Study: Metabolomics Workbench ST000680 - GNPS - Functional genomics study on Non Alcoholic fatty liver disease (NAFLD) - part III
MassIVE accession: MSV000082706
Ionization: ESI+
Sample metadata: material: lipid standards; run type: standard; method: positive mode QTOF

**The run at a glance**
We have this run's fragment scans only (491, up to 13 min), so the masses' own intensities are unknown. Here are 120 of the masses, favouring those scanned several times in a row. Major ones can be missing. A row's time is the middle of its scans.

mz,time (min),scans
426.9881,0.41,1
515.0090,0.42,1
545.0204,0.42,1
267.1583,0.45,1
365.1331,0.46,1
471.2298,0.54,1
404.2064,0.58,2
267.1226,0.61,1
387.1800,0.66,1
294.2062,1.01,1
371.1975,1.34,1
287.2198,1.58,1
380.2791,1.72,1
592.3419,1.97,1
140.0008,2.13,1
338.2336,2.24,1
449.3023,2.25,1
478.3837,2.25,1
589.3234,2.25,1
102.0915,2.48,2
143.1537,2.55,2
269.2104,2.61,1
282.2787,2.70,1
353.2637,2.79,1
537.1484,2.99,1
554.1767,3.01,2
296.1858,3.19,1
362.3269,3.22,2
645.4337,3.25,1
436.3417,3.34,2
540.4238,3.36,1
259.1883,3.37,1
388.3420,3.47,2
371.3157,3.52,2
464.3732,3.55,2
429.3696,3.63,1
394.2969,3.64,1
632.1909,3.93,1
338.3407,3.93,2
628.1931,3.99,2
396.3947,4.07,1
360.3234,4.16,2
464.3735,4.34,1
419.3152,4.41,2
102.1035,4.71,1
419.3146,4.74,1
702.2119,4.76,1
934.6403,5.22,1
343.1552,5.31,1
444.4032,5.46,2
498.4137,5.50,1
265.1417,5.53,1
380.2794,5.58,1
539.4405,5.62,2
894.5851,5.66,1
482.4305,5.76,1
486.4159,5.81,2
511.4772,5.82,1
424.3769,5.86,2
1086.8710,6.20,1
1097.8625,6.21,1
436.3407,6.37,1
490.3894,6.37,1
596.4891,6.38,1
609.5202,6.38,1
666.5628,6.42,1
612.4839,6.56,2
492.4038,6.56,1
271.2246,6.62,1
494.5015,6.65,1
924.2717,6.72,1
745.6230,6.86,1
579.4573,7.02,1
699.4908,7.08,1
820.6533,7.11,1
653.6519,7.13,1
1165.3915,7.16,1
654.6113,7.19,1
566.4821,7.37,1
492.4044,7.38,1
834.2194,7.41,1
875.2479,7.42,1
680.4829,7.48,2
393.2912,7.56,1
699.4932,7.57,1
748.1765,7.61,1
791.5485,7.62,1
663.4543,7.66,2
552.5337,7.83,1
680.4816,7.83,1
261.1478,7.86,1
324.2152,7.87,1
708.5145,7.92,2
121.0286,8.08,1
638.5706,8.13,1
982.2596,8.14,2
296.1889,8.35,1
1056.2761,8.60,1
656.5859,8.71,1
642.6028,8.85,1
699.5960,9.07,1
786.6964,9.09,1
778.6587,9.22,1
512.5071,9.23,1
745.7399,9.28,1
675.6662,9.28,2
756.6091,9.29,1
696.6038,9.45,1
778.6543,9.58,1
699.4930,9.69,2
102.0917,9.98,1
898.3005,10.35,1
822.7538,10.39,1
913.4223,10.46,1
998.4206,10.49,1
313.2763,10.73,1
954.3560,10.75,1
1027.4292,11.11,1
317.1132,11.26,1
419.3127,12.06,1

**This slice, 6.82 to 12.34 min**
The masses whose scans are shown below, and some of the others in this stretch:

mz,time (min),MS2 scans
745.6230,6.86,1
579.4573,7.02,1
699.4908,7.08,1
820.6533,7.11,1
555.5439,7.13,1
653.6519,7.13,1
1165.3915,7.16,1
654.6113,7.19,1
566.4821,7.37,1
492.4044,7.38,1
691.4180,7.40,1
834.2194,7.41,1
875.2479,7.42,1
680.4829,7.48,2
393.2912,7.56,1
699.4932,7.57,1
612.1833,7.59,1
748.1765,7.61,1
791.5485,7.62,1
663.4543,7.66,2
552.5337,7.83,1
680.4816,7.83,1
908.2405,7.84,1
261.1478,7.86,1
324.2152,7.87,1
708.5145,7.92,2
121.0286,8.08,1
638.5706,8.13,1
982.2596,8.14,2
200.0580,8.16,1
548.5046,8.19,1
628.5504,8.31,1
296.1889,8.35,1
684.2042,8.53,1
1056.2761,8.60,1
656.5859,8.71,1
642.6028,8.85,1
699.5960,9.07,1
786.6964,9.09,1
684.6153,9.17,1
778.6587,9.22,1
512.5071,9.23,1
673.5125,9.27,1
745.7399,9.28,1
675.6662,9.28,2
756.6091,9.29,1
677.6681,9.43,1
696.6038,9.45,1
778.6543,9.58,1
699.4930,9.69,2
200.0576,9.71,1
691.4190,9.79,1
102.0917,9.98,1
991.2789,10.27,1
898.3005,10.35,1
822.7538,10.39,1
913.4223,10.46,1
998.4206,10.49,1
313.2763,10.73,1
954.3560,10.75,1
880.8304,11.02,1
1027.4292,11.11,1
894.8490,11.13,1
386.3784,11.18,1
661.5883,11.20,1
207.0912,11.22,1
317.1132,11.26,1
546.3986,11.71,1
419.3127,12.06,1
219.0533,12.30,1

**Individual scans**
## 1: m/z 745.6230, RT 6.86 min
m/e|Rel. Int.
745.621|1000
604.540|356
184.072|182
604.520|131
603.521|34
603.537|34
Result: Likely formula C42H85N2O6P ([M+H]+, ion C42H86N2O6P+). Confidence 0.93. Class: Sphingolipids.
Fragment ions:
  603.521: C34H72N2O4P+
  604.540: C35H75NO4P+
  745.621: C42H86N2O6P+ precursor

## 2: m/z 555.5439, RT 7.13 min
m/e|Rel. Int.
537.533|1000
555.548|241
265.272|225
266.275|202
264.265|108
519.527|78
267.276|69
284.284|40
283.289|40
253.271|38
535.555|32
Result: Mass differences fit H2O to 537.533. Candidate ion formulas, none certain: C34H71N2O3+, score 0.54. Top candidate: [M+H]+ of C34H70N2O3. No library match.

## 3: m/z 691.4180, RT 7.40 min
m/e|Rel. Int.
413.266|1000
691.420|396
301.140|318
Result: Tentative composition C40H60NaO8+. Confidence 0.65.
Fragment ions:
  301.140: C16H22NaO4+
  413.266: C24H38NaO4+
  691.420: C40H60NaO8+ precursor

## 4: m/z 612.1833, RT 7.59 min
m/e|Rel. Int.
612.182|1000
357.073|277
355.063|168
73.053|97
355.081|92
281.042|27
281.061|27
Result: Candidate ion formulas, none certain: C27H35NO13P+, score 0.11; C32H31NNaO10+, score 0.10. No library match.

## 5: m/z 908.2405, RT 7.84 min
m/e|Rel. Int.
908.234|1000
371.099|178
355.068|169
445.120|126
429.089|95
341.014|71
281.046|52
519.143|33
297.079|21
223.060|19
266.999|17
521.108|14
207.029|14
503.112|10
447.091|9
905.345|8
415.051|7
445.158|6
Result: Reads as siloxane background ion. Confidence 0.95.

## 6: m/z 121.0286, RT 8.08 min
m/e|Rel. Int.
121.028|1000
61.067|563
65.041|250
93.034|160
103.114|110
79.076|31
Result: The ion is C7H5O2+.

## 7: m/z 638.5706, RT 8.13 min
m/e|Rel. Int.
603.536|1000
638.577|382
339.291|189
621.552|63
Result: Likely formula C39H72O5 ([M+NH4]+, ion C39H76NO5+). Confidence 0.98. Class: Glycerolipids.
Fragment ions:
  339.291: C24H37N+•
  603.536: C39H71O4+ (H2O + NH3 lost)
  638.577: C39H76NO5+ precursor

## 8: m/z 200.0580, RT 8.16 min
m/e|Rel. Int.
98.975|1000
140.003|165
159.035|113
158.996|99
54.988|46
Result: Likely calcium adduct ion: CaC7H14NO3+. Confidence 0.58.

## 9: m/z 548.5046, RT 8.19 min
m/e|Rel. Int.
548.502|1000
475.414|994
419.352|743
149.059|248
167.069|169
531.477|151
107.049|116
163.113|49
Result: The ion is C35H66NO3+. Confidence 1.00.
Fragment ions:
  107.049: C7H7O+
  149.059: C9H9O2+
  167.069: C9H11O3+
  419.352: C27H47O3+
  475.414: C31H55O3+ (C4H11N lost)
  531.477: C35H63O3+ (NH3 lost)
  548.502: C35H66NO3+ precursor

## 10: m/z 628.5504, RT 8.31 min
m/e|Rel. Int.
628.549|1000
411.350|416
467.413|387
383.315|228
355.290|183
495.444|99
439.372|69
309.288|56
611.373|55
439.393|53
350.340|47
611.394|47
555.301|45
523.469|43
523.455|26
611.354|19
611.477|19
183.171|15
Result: Level 4: C37H74NO6+.
Fragment ions:
  383.315: C23H43O4+
  495.444: C34H57NO+•
  628.549: C37H74NO6+ precursor

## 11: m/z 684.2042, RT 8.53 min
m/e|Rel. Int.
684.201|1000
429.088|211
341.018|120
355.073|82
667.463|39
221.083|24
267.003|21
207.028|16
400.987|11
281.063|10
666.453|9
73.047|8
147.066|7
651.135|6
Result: Reads as siloxane background ion. Confidence 0.95.

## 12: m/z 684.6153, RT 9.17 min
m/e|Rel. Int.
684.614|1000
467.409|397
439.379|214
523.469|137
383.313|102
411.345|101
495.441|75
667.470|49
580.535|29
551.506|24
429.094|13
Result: Level 3: TG 38:0 | C41H78O6 | [M+NH4]+.
Fragment ions:
  411.345: C25H47O4+
  439.379: C27H51O4+
  467.409: C29H55O4+
  495.441: C31H59O4+
  684.614: C41H82NO6+ precursor

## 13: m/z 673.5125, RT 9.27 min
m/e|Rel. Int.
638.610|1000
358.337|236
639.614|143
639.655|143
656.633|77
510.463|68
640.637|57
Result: Reads as inorganic or metal-containing ion. Confidence 0.80.

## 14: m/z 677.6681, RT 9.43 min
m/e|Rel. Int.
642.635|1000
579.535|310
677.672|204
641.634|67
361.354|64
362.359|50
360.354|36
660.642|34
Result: Reads as inorganic or metal-containing ion. Confidence 0.80.

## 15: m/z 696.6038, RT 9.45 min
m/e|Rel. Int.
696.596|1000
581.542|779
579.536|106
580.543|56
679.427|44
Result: Reads as inorganic or metal-containing ion. Confidence 0.80.

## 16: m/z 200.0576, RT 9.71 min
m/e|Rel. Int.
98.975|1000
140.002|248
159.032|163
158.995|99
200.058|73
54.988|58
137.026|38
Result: Likely calcium adduct ion: CaC5H15NO3Na+. Confidence 0.61.

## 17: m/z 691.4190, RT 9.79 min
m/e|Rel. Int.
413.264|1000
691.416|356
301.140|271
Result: The ion is C40H60NaO8+.

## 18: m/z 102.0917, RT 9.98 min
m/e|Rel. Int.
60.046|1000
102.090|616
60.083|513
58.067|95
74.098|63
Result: Tentative composition C5H12NO+.

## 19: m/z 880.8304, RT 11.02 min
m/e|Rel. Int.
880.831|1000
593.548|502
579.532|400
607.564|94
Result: Likely formula C55H106O6 ([M+NH4]+, ion C55H110NO6+). Confidence 1.00.
Fragment ions:
  593.548: C38H73O4+
  607.564: C39H75O4+
  880.831: C55H110NO6+ precursor

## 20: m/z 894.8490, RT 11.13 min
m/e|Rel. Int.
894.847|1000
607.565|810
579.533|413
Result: Likely formula C56H108O6 ([M+NH4]+, ion C56H112NO6+). Confidence 0.99.
Fragment ions:
  579.533: C37H71O4+
  607.565: C39H75O4+
  894.847: C56H112NO6+ precursor

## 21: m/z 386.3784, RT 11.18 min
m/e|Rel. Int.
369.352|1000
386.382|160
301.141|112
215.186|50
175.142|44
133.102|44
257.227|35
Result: Mass differences fit NH3 to 369.352. Candidate ion formulas, none certain: C27H48N+, score 0.65. Top candidate: [M+H]+ of C27H47N. If C27H48N+: assigned product ions: 369.352 C27H45+, 133.102 C10H13+. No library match.

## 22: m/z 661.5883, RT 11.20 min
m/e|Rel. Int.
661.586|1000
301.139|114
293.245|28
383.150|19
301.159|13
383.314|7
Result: The ion is C44H78NaO2+. Another ion of the same compound would help confirm this.

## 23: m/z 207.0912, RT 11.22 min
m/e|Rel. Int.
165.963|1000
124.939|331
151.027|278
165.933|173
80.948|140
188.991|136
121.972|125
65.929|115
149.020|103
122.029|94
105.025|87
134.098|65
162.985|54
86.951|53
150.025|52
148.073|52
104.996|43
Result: Likely calcium adduct ion: CaC8H18NONa+. Confidence 0.67.

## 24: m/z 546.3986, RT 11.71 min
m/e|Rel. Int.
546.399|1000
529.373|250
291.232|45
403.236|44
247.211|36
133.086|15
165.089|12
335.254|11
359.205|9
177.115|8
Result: Likely formula C29H52O8 ([M+NH4]+, ion C29H56NO8+). Confidence 0.98.
Fragment ions:
  291.232: C19H31O2+
  529.373: C29H53O8+ (NH3 lost)
  546.399: C29H56NO8+ precursor
Chance of each structure for C29H52O8 [M+NH4]+:
  CCCCCCC(C)(C)c1ccc(OCCOCCOCCOCCOCCOCCOCCO)cc1, p=0.31
  CCCCCCCCCc1ccc(OCCOCCOCCOCCOCCOCCOCCO)cc1, p=0.15
  CCC(C)CCC(CC)c1ccc(OCCOCCOCCOCCOCCOCCOCCO)cc1, p=0.05
  CC(C)CCCCCCc1ccc(OCCOCCOCCOCCOCCOCCOCCO)cc1, p=0.04
  not listed, p=0.45

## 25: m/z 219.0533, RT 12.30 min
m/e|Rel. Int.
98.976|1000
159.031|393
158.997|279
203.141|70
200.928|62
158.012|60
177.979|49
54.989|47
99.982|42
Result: Reads as metal adduct ion. Confidence 0.60.

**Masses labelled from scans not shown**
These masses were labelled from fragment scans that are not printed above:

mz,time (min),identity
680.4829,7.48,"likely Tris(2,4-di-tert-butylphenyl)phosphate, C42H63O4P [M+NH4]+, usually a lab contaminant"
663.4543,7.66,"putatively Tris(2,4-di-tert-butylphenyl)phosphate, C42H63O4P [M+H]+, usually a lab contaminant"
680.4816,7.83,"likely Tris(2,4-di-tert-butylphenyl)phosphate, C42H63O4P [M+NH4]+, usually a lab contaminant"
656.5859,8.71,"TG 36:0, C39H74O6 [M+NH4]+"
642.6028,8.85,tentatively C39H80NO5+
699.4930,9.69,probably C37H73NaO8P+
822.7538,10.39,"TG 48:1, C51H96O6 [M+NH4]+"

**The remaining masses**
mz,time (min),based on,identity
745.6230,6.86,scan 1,probably C42H85N2O6P [M+H]+
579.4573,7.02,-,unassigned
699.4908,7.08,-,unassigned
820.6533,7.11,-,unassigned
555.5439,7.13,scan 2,unassigned
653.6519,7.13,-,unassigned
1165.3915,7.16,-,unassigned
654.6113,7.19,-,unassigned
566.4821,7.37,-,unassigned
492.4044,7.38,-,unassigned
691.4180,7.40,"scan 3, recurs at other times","tentatively C40H60NaO8+ (perhaps background, or a peak's tail)"
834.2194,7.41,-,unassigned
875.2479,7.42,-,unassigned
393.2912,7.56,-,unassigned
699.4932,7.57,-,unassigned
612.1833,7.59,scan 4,unassigned
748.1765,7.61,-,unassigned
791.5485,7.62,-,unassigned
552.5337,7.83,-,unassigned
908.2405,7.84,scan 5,probably a siloxane background ion
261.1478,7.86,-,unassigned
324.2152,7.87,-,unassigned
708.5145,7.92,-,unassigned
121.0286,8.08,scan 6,probably C7H5O2+
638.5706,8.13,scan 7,probably C39H72O5 [M+NH4]+
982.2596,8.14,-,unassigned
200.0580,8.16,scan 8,probably a calcium adduct ion
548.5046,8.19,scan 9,C35H66NO3+
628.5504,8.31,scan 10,C37H74NO6+
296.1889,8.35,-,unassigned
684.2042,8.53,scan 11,probably a siloxane background ion
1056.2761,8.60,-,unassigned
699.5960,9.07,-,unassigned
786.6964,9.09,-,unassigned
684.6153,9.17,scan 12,"TG 38:0, C41H78O6 [M+NH4]+"
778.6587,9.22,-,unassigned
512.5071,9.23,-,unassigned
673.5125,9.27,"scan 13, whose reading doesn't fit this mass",unassigned
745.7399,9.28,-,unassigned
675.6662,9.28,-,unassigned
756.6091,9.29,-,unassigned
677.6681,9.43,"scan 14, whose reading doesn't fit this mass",unassigned
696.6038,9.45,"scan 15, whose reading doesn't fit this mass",unassigned
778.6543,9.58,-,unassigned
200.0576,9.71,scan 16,probably a calcium adduct ion
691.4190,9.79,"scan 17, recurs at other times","probably C40H60NaO8+ (perhaps background, or a peak's tail)"
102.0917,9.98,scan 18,tentatively C5H12NO+
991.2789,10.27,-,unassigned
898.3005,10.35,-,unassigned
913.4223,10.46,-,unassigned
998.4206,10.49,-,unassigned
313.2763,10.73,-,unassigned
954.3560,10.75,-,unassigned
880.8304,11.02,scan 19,probably C55H106O6 [M+NH4]+
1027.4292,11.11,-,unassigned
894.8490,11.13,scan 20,probably C56H108O6 [M+NH4]+
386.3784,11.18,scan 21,unassigned
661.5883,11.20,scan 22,probably C44H78NaO2+
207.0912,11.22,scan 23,probably a calcium adduct ion
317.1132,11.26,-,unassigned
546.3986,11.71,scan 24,probably C29H52O8 [M+NH4]+
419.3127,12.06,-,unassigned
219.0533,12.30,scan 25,probably a metal adduct ion